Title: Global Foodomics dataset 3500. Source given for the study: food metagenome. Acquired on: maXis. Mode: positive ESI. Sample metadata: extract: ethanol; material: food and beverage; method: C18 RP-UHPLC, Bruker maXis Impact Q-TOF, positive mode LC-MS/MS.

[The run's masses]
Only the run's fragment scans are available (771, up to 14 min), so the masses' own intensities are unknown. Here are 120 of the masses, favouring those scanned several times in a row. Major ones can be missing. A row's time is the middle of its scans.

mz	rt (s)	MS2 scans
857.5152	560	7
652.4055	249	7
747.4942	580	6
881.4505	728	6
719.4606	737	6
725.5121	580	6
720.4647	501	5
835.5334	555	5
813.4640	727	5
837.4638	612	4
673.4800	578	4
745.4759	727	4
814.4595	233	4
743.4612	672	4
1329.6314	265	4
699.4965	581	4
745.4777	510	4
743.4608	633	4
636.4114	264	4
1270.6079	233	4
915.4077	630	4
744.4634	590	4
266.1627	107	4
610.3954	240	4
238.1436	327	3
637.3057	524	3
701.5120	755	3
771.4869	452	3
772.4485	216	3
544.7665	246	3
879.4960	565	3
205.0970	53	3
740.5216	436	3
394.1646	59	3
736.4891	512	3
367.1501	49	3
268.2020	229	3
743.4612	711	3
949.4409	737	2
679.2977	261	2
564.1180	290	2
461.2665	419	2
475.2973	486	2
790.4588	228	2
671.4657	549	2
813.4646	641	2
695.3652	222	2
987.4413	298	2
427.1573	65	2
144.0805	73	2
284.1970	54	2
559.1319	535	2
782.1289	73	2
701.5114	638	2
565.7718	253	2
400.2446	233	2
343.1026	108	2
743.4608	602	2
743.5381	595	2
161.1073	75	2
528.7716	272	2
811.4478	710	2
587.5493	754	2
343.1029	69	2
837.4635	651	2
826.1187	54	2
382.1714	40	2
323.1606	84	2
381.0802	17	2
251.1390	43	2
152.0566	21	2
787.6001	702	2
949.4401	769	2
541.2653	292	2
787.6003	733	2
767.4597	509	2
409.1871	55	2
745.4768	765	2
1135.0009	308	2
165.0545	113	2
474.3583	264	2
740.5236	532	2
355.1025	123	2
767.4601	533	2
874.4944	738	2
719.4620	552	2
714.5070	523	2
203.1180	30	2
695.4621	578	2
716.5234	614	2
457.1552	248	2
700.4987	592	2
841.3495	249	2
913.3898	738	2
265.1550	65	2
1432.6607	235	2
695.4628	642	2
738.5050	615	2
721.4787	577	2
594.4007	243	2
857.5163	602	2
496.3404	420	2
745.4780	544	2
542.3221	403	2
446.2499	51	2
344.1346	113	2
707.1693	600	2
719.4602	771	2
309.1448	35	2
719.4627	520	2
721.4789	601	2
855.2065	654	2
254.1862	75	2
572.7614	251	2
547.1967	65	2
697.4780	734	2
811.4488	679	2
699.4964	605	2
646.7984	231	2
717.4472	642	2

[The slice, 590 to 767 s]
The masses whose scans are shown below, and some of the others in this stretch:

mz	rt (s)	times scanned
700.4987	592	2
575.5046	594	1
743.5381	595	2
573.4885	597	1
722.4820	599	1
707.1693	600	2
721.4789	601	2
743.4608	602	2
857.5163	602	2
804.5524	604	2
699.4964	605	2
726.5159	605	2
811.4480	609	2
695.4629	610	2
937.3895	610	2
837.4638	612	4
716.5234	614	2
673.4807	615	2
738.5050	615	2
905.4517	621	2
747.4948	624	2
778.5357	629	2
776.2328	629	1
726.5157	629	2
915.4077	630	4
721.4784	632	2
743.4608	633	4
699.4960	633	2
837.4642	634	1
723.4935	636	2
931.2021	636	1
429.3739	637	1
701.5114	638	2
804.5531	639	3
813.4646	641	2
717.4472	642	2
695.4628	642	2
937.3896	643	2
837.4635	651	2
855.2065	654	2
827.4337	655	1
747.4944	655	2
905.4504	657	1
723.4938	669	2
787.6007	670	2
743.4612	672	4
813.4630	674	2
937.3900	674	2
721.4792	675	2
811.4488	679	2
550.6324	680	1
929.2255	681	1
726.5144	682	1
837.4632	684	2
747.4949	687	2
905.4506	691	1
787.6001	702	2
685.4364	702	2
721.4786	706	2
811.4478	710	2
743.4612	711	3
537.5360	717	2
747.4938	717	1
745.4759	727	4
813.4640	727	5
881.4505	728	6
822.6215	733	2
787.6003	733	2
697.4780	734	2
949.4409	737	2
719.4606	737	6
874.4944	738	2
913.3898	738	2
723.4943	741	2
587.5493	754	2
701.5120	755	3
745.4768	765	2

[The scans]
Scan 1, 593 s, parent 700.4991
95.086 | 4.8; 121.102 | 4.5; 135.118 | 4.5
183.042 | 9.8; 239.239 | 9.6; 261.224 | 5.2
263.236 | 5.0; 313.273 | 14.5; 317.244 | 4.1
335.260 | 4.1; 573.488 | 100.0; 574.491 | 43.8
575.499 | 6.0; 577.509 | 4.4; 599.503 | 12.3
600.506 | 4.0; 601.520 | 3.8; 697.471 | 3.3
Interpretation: [M+H]+ of C39H71O8P; a weak lead is CCC=CCC=CCC=CCCCCCCCC(=O)OC(COC(=O)CCCCCCCCCCCCCCC)COP(=O)(O)OCC or something close to it. The selected precursor is its M+1 isotope peak.

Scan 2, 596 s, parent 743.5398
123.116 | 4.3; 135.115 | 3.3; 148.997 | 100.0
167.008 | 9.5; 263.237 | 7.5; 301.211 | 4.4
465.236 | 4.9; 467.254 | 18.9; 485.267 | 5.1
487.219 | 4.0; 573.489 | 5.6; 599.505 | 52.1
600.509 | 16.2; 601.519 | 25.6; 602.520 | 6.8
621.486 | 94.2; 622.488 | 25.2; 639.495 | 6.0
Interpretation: Tentative composition C41H77NO8P+. The selected precursor is its M+1 isotope peak.

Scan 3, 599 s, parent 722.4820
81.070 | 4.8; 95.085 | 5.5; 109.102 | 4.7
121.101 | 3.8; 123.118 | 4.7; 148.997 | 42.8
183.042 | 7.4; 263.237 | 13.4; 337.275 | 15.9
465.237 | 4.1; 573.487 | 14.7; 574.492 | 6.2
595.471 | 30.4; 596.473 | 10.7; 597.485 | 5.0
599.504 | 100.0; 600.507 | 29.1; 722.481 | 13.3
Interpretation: Tentative composition C39H71NaO8P+. The selected precursor is its M+1 isotope peak.

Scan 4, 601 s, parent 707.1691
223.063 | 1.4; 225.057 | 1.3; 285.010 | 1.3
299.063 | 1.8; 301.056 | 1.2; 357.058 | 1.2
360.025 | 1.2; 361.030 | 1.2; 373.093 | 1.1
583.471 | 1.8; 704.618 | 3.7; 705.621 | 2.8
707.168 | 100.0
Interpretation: Likely siloxane background ion. This scan alone may not settle the call.

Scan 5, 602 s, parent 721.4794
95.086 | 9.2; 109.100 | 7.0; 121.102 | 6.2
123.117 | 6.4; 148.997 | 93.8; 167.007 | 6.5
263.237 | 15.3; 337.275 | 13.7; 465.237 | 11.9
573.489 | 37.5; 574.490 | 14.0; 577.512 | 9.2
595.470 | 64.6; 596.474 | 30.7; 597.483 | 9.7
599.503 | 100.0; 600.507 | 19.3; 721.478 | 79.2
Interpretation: Tentative composition C39H71NaO8P+.
Fragment ions: 721.478 precursor; 597.483 C37H66NaO4+ (C2H5O4P lost); 573.489 C37H65O4+ (C2H6NaO4P lost); 465.237 C23H39NaO6P+; 263.237 C18H31O+; 167.007 C2H9NaO5P+; 148.997 C2H7NaO4P+; 123.117 C9H15+; 109.100 C8H13+; 95.086 C7H11+

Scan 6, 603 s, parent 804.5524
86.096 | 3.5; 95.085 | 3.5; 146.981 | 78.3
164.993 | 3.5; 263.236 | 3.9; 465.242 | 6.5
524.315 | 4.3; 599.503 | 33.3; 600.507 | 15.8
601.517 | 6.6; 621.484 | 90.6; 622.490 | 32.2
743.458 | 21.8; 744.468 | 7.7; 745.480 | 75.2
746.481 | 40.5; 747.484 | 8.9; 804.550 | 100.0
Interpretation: Tentatively the lipid PC 36:4 (C44H80NO8P, [M+Na]+).
Fragment ions: 599.503 C39H67O4+; 263.236 C18H31O+; 146.981 C2H5NaO4P+

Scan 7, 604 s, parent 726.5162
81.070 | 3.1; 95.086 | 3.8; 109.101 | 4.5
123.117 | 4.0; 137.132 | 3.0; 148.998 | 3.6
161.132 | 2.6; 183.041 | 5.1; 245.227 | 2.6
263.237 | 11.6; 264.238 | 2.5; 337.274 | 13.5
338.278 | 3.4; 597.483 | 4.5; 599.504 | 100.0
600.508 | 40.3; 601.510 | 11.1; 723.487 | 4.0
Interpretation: [M+H]+ of C41H73O8P; a weak lead is CCC=CCC=CCC=CCCCCCC(=O)OC(COC(=O)CCCCCCCCCC=CCCCCCCCC)COP(=O)(O)OCC or something close to it. The selected precursor is its M+1 isotope peak.

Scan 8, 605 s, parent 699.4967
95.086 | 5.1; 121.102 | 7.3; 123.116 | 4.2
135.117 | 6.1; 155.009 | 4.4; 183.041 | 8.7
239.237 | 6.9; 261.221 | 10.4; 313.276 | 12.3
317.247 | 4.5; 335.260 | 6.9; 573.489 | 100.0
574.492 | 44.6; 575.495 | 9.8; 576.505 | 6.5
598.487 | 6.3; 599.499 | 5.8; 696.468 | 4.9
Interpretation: [M+H]+ of C39H71O8P; a weak lead is CCC=CCC=CCC=CCCCCCCCC(=O)OC(COC(=O)CCCCCCCCCCCCCCC)COP(=O)(O)OCC or something close to it.
Fragment ions: 573.489 C37H65O4+ (C2H7O4P lost); 317.247 C21H33O2+; 261.221 C18H29O+; 239.237 C16H31O+; 183.041 C5H12O5P+; 155.009 C3H8O5P+; 135.117 C10H15+; 121.102 C9H13+; 95.086 C7H11+

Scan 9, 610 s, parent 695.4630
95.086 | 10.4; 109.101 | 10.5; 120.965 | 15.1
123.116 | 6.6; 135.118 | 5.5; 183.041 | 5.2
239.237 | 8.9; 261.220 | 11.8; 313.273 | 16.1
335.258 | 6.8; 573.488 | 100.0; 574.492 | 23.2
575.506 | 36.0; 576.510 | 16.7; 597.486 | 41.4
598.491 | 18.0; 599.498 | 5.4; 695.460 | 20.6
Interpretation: Composition C37H69NaO8P+; not identified further. This scan alone may not settle the call.

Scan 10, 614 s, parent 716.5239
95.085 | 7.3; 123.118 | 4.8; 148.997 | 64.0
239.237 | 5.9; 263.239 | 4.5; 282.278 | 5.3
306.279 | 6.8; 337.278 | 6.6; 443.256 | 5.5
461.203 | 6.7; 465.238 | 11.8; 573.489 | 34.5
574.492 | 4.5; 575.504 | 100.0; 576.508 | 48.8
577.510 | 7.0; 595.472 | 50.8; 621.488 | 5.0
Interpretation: Level 3: PE 34:2 | C39H74NO8P | [M+H]+.
Fragment ions: 595.472 C35H66NO4P+•; 575.504 C37H67O4+ (C2H8NO4P lost); 443.256 C23H40O6P+; 306.279 C20H36NO+; 282.278 C18H36NO+; 239.237 C16H31O+; 95.085 C7H11+

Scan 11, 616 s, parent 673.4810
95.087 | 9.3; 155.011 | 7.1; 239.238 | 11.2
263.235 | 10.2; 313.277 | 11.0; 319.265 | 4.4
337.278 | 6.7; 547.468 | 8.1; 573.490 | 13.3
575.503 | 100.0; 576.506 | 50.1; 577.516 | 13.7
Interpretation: Composition C37H70O8P+; not identified further. This scan alone may not settle the call.

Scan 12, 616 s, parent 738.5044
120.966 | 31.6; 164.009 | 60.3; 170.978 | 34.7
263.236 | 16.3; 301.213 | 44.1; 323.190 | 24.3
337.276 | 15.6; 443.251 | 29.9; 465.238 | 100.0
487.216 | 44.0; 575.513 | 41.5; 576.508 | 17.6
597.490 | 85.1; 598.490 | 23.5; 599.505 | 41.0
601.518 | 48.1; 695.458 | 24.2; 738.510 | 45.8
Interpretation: Appears at about the same time as scan 10, and the two masses fit one molecule, C39H74NO8P, as [M+H]+ there and [M+Na]+ here. That would make the ion C39H74NNaO8P+.

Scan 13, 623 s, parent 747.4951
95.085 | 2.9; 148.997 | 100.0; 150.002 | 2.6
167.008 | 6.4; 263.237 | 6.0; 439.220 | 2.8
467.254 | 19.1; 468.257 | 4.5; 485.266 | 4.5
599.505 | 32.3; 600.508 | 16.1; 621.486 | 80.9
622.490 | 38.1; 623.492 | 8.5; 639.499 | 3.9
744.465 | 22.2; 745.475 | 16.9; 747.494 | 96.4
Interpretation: [M+Na]+ of C41H73O8P; a weak lead is CCCCCC=CCC=CCCCCCCCC(=O)OCC(COP(=O)(O)OCC)OC(=O)CCCCCCCC=CCC=CCCCCC or something close to it.
Fragment ions: 747.494 precursor; 485.266 C25H42O7P+; 263.237 C18H31O+; 167.008 C2H9NaO5P+; 148.997 C2H7NaO4P+

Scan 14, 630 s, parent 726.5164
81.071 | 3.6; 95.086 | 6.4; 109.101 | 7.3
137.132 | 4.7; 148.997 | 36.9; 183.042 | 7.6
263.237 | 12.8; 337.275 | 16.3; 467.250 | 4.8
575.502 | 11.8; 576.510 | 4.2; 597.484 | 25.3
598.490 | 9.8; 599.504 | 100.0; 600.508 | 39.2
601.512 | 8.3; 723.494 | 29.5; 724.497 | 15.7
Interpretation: Tentative composition C41H74O8P+. The selected precursor is its M+1 isotope peak.

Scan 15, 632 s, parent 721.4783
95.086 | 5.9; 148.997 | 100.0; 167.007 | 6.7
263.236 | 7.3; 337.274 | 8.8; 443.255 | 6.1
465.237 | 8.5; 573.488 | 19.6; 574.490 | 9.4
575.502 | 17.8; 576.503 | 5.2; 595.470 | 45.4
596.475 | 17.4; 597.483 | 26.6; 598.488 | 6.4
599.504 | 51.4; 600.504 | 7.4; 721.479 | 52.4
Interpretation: [M+Na]+ of C39H71O8P: CCC=CCC=CCC=CCCCCCCCC(=O)OC(COC(=O)CCCCCCCCCCCCCCC)COP(=O)(O)OCC, or an isomer much like it.
Fragment ions: 721.479 precursor; 597.483 C37H66NaO4+ (C2H5O4P lost); 573.488 C37H65O4+ (C2H6NaO4P lost); 465.237 C23H39NaO6P+; 443.255 C23H40O6P+; 337.274 C21H37O3+; 263.236 C18H31O+; 167.007 C2H9NaO5P+; 148.997 C2H7NaO4P+; 95.086 C7H11+
Ranked candidates for C39H71O8P [M+Na]+: CCC=CCC=CCC=CCCCCCCCC(=O)OC(COC(=O)CCCCCCCCCCCCCCC)COP(=O)(O)OCC (27%); CCCC=CCC=CCCCCCCCC(=O)OC(COC(=O)CCCCCCCC=CCCCCCCCC)COP(=O)(O)OCC (4%); CCC=CCC=CCC=CCCCCCCCCCC(=O)OC(COC(=O)CCCCCCCCCCCCC)COP(=O)(O)OCC (3%); other (66%)

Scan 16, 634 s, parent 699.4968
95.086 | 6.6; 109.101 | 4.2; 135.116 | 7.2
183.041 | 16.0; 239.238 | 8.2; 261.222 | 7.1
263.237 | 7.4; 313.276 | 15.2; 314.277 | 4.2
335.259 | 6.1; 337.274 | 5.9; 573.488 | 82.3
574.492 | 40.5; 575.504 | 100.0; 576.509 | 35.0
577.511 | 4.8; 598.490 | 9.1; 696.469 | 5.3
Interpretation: Appears at about the same time as scan 15, and together they fit one molecule, C39H71O8P, as [M+Na]+ there and [M+H]+ here. [M+H]+ of C39H71O8P; a weak lead is CCC=CCC=CCC=CCCCCCCCC(=O)OC(COC(=O)CCCCCCCCCCCCCCC)COP(=O)(O)OCC or something close to it. Class: Glycerophospholipids.
Fragment ions: 575.504 C37H67O4+ (C2H5O4P lost); 573.488 C37H65O4+ (C2H7O4P lost); 337.274 C21H37O3+; 263.237 C18H31O+; 261.222 C18H29O+; 239.238 C16H31O+; 183.041 C5H12O5P+; 135.116 C10H15+; 109.101 C8H13+; 95.086 C7H11+

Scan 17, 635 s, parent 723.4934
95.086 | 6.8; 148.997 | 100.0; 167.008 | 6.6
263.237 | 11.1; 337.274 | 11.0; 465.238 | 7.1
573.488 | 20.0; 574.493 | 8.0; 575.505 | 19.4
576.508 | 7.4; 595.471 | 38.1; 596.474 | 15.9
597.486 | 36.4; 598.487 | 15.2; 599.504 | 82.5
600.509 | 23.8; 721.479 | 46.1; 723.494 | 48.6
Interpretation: Tentative composition C41H72O8P+. This scan alone may not settle the call.

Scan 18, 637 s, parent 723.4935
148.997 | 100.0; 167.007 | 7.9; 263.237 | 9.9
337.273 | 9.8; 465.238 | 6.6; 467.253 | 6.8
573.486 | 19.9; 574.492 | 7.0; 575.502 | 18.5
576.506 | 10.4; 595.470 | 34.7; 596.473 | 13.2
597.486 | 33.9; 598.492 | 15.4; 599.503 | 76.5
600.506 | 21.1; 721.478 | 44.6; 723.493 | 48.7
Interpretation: Tentative composition C41H72O8P+. This scan alone may not settle the call.

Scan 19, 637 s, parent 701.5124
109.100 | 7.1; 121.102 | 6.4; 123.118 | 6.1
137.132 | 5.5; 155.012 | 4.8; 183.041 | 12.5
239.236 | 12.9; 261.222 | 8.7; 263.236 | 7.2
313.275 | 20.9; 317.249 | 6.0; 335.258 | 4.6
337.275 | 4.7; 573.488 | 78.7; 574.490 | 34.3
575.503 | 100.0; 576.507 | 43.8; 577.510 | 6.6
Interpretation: [M+H]+ of C39H73O8P; a weak lead is 1-palmitoyl-2-linoleoyl-glycero-3-phosphoethanol, CCCCCC=CCC=CCCCCCCCC(=O)OC(COC(=O)CCCCCCCCCCCCCCC)COP(=O)(O)OCC or something close to it.
Fragment ions: 575.503 C37H67O4+ (C2H7O4P lost); 573.488 C37H65O4+; 335.258 C21H35O3+; 263.236 C18H31O+; 261.222 C18H29O+; 239.236 C16H31O+; 183.041 C5H12O5P+; 137.132 C10H17+; 123.118 C9H15+; 121.102 C9H13+

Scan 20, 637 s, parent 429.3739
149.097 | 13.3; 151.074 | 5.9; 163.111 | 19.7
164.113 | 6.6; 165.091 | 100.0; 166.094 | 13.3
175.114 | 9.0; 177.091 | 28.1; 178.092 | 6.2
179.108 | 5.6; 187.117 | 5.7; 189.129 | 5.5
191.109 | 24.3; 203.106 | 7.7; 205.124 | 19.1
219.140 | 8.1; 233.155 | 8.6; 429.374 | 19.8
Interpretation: Composition C29H49O2+; not identified further. This scan alone may not settle the call.
Fragment ions: 429.374 precursor; 203.106 C13H15O2+; 177.091 C11H13O2+; 165.091 C10H13O2+; 163.111 C11H15O+; 149.097 C10H13O+

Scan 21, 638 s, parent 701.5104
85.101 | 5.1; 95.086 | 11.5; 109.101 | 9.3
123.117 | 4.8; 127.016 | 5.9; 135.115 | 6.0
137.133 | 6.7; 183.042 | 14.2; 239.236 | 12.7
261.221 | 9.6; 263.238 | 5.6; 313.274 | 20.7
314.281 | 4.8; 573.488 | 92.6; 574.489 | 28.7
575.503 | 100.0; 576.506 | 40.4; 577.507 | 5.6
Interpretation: [M+H]+ of C39H73O8P; a weak lead is 1-palmitoyl-2-linoleoyl-glycero-3-phosphoethanol, CCCCCC=CCC=CCCCCCCCC(=O)OC(COC(=O)CCCCCCCCCCCCCCC)COP(=O)(O)OCC or something close to it.
Fragment ions: 575.503 C37H67O4+ (C2H7O4P lost); 573.488 C37H65O4+; 313.274 C19H37O3+; 261.221 C18H29O+; 239.236 C16H31O+; 183.042 C5H12O5P+; 137.133 C10H17+; 127.016 C2H8O4P+; 123.117 C9H15+; 109.101 C8H13+; 95.086 C7H11+; 85.101 C6H13+

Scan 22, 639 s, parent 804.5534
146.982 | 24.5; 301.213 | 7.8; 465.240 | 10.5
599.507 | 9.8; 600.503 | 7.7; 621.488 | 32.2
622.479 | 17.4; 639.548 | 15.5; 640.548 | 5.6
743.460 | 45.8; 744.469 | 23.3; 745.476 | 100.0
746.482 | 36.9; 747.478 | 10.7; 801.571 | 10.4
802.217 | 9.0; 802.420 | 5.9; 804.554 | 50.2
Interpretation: Tentatively the lipid PC O-36:5;O (C44H80NO8P, [M+Na]+). This scan alone may not settle the call.
Fragment ions: 804.554 precursor; 745.476 C41H71NaO8P+ (C3H9N lost); 639.548 C39H76O4P+ (C5H4NNaO4 lost); 621.488 C41H65O4+; 465.240 C25H38O6P+; 301.213 C18H30NaO2+; 146.982 C2H5NaO4P+

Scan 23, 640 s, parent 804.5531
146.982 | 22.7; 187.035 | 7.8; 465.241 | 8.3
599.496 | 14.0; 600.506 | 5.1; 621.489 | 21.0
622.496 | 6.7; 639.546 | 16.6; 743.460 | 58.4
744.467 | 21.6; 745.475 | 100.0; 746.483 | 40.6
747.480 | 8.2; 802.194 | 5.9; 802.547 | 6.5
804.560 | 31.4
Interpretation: Tentatively the lipid PC 36:4 (C44H80NO8P, [M+Na]+).
Fragment ions: 804.560 precursor; 746.483 C41H72NaO8P+•; 745.475 C41H71NaO8P+ (C3H9N lost); 621.489 C41H65O4+; 146.982 C2H5NaO4P+

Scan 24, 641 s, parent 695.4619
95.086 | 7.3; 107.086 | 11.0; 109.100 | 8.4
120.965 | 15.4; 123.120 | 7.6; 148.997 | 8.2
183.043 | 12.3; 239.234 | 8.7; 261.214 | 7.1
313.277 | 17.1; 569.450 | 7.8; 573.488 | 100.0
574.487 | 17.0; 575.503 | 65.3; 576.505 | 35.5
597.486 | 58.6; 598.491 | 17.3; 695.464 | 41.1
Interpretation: Composition C37H69NaO8P+; not identified further. This scan alone may not settle the call.

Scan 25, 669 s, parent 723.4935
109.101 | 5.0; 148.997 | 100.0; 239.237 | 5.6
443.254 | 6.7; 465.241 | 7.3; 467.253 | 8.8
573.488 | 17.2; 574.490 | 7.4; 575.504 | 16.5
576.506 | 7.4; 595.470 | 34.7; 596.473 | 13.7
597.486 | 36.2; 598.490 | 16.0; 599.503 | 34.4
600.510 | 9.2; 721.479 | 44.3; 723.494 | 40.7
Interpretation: [M+Na]+ of C39H73O8P; a weak lead is CCCCCC=CCC=CCCCCCCCC(=O)OCC(COP(=O)(O)OCC)OC(=O)CCCCCCCCCCCCCCC or something close to it. This ion alone may not settle the call.
Fragment ions: 723.494 precursor; 575.504 C37H67O4+ (C2H6NaO4P lost); 573.488 C37H65O4+; 467.253 C23H41NaO6P+; 239.237 C16H31O+; 148.997 C2H7NaO4P+; 109.101 C8H13+

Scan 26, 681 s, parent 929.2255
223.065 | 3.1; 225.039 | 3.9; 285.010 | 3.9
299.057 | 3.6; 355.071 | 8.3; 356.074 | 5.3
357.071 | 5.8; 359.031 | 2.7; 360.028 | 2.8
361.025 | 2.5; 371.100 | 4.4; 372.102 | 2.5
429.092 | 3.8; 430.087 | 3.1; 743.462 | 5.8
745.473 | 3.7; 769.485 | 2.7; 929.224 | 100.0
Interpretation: Likely siloxane background ion.

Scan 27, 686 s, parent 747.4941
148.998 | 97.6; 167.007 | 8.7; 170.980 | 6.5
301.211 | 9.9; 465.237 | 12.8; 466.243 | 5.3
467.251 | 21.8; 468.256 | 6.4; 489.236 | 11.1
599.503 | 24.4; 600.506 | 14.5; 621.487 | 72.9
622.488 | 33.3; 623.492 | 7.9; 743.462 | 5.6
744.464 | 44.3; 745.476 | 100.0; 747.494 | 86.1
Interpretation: Composition C41H73NaO8P+; not identified further.

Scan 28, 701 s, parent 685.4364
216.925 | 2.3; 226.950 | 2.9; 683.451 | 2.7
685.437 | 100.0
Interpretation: Composition C42H63NaO4P+; not identified further. This ion alone may not settle the call.

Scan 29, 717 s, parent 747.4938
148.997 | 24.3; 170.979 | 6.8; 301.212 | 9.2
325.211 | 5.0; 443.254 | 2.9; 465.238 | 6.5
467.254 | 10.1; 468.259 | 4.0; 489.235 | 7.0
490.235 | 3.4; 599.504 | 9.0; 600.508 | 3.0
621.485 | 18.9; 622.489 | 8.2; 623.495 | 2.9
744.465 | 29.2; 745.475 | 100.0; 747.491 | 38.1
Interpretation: Composition C41H73NaO8P+; not identified further.

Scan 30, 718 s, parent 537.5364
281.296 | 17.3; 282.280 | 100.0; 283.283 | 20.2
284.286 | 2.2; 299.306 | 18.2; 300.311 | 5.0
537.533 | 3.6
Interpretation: Composition C34H69N2O2+; not identified further.

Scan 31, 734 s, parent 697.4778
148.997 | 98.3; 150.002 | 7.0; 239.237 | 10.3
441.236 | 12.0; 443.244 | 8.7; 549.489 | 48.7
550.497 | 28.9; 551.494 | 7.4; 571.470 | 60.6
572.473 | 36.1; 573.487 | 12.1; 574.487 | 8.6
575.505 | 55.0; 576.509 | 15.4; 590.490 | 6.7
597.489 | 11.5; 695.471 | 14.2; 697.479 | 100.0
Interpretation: Ion C37H71NaO8P+, likely [M+Na]+ of C37H71O8P; structure open. Class: Glycerophospholipids.
Fragment ions: 697.479 precursor; 571.470 C35H64NaO4+ (C2H7O4P lost); 549.489 C35H65O4+ (C2H6NaO4P lost); 441.236 C21H39NaO6P+; 239.237 C16H31O+; 148.997 C2H7NaO4P+

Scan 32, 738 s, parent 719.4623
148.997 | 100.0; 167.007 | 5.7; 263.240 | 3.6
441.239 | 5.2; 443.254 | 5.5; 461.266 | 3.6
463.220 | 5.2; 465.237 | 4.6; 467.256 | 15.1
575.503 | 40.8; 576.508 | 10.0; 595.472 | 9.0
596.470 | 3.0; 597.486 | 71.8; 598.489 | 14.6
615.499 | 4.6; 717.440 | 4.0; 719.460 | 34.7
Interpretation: Appears at about the same time as scan 31, and together they fit one molecule, C37H71O8P, as [M+Na]+ there and [M+2Na-H]+ here. Without that clue: Ion C39H69NaO8P+, likely [M+Na]+ of C39H69O8P; structure open. Class: Glycerophospholipids. This scan alone may not settle the call.
Fragment ions: 719.460 precursor; 615.499 C39H67O5+ (H2NaO3P lost); 597.486 C37H66NaO4+ (C2H3O4P lost); 575.503 C37H67O4+ (C2H2NaO4P lost); 467.256 C25H40O6P+; 465.237 C23H39NaO6P+; 441.239 C23H38O6P+; 167.007 C2H9NaO5P+; 148.997 C2H7NaO4P+

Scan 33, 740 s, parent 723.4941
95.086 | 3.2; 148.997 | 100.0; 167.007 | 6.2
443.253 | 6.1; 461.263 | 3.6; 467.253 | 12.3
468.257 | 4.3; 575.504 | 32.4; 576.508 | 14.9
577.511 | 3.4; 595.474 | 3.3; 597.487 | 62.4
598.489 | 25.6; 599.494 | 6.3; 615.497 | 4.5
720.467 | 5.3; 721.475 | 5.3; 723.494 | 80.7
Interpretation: [M+Na]+ of C39H73O8P; a weak lead is CCCCCC=CCC=CCCCCCCCC(=O)OCC(COP(=O)(O)OCC)OC(=O)CCCCCCCCCCCCCCC or something close to it.
Fragment ions: 723.494 precursor; 575.504 C37H67O4+ (C2H6NaO4P lost); 467.253 C23H41NaO6P+; 443.253 C21H41NaO6P+; 167.007 C2H9NaO5P+; 148.997 C2H7NaO4P+

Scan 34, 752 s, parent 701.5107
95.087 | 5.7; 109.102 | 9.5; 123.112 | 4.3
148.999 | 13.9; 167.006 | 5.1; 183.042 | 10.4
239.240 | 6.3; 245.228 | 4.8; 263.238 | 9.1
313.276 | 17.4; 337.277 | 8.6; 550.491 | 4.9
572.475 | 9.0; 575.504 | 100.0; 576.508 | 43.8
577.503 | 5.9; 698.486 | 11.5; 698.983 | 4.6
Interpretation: [M+H]+ of C39H73O8P; a weak lead is CCCCCC=CCC=CCCCCCCCC(=O)OCC(COP(=O)(O)OCC)OC(=O)CCCCCCCCCCCCCCC or something close to it.
Fragment ions: 575.504 C37H67O4+ (C2H7O4P lost); 183.042 C5H12O5P+; 148.999 C4H6O4P+; 109.102 C8H13+

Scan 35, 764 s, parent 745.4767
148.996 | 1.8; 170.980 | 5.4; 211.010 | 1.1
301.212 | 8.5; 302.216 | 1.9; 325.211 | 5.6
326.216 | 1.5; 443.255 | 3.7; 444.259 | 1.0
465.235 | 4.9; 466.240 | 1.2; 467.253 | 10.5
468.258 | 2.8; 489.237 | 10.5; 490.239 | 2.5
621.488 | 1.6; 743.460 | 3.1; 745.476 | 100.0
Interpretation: Tentative composition C41H71NaO8P+. This scan alone may not settle the call.

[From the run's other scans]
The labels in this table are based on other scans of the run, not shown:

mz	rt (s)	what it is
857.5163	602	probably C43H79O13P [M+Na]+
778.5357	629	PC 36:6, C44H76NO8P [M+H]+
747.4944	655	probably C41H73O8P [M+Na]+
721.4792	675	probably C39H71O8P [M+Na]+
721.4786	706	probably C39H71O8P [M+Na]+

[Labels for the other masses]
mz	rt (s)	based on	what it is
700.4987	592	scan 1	perhaps an isotope peak of C39H72O8P+
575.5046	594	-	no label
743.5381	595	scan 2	perhaps an isotope peak of C41H77NO8P+
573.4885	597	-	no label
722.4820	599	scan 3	perhaps an isotope peak of C39H71NaO8P+
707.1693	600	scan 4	probably a siloxane background ion
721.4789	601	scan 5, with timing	probably [M+Na]+ of the molecule that gives 699.4964 (C39H71O8P)
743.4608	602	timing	probably [M+2Na-H]+ of the molecule that gives 699.4964 (C39H71O8P)
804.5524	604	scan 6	tentatively PC 36:4, C44H80NO8P [M+Na]+
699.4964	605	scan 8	tentatively CCC=CCC=CCC=CCCCCCCCC(=O)OC(COC(=O)CCCCCCCCCCCCCCC)COP(=O)(O)OCC or an isomer, C39H71O8P [M+H]+
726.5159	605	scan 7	perhaps an isotope peak of C41H74O8P+
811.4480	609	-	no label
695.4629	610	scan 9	probably C37H69NaO8P+
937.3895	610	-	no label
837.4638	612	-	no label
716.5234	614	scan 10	PE 34:2, C39H74NO8P [M+H]+
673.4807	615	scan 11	probably C37H70O8P+
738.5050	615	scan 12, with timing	probably [M+Na]+ of the molecule that gives 716.5234 (PE 34:2)
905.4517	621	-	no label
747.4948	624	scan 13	tentatively CCCCCC=CCC=CCCCCCCCC(=O)OCC(COP(=O)(O)OCC)OC(=O)CCCCCCCC=CCC=CCCCCC or an isomer, C41H73O8P [M+Na]+
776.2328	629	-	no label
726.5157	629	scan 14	perhaps an isotope peak of C41H74O8P+
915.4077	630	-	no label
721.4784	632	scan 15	CCC=CCC=CCC=CCCCCCCCC(=O)OC(COC(=O)CCCCCCCCCCCCCCC)COP(=O)(O)OCC or an isomer, C39H71O8P [M+Na]+
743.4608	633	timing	probably [M+2Na-H]+ of the molecule that gives 721.4784 (C39H71O8P)
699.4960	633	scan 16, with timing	probably [M+H]+ of the molecule that gives 721.4784 (C39H71O8P)
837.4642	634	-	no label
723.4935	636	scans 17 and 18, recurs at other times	tentatively C41H72O8P+ (perhaps background, or a peak's tail)
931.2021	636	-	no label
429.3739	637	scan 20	probably C29H49O2+
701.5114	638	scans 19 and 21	tentatively 1-palmitoyl-2-linoleoyl-glycero-3-phosphoethanol or an isomer, C39H73O8P [M+H]+
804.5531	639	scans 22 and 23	tentatively PC O-36:5;O, C44H80NO8P [M+Na]+
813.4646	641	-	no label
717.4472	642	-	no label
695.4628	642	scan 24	probably C37H69NaO8P+
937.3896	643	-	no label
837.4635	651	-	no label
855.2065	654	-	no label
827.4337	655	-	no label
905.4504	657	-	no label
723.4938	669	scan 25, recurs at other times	tentatively CCCCCC=CCC=CCCCCCCCC(=O)OCC(COP(=O)(O)OCC)OC(=O)CCCCCCCCCCCCCCC or an isomer, C39H73O8P [M+Na]+ (perhaps background, or a peak's tail)
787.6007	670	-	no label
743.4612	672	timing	probably [M+2Na-H]+ of the molecule that gives 721.4792 (C39H71O8P)
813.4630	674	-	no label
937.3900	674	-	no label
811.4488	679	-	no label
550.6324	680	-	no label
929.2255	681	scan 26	probably a siloxane background ion
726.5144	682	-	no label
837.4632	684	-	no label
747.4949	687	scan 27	probably C41H73NaO8P+
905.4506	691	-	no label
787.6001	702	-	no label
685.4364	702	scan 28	probably C42H63NaO4P+
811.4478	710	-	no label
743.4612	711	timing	probably [M+2Na-H]+ of the molecule that gives 721.4786 (C39H71O8P)
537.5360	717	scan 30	probably C34H69N2O2+
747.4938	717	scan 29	probably C41H73NaO8P+
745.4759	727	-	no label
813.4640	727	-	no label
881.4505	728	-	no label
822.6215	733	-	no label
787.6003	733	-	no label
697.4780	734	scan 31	probably C37H71O8P [M+Na]+
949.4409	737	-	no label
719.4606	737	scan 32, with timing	probably C39H69O8P [M+Na]+, though it may just be [M+2Na-H]+ of the molecule that gives 697.4780 (C37H71O8P)
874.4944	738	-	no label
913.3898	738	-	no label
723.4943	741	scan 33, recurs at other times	tentatively CCCCCC=CCC=CCCCCCCCC(=O)OCC(COP(=O)(O)OCC)OC(=O)CCCCCCCCCCCCCCC or an isomer, C39H73O8P [M+Na]+ (perhaps background, or a peak's tail)
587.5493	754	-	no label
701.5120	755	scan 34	tentatively CCCCCC=CCC=CCCCCCCCC(=O)OCC(COP(=O)(O)OCC)OC(=O)CCCCCCCCCCCCCCC or an isomer, C39H73O8P [M+H]+
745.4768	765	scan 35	tentatively C41H71NaO8P+

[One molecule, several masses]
- At 605 s, 3 masses probably come from one molecule, tentatively CCC=CCC=CCC=CCCCCCCCC(=O)OC(COC(=O)CCCCCCCCCCCCCCC)COP(=O)(O)OCC or an isomer (C39H71O8P): 699.4964 [M+H]+, 721.4789 [M+Na]+ and 743.4608 [M+2Na-H]+.
- At 614 s, 2 masses probably come from one molecule, PE 34:2 (C39H74NO8P): 716.5234 [M+H]+ and 738.5050 [M+Na]+.
- At 632 s, 3 masses probably come from one molecule, CCC=CCC=CCC=CCCCCCCCC(=O)OC(COC(=O)CCCCCCCCCCCCCCC)COP(=O)(O)OCC or an isomer (C39H71O8P): 721.4784 [M+Na]+, 699.4960 [M+H]+ and 743.4608 [M+2Na-H]+.
- At 675 s, 2 masses probably come from one molecule, C39H71O8P: 721.4792 [M+Na]+ and 743.4612 [M+2Na-H]+.
- At 706 s, 2 masses probably come from one molecule, C39H71O8P: 721.4786 [M+Na]+ and 743.4612 [M+2Na-H]+.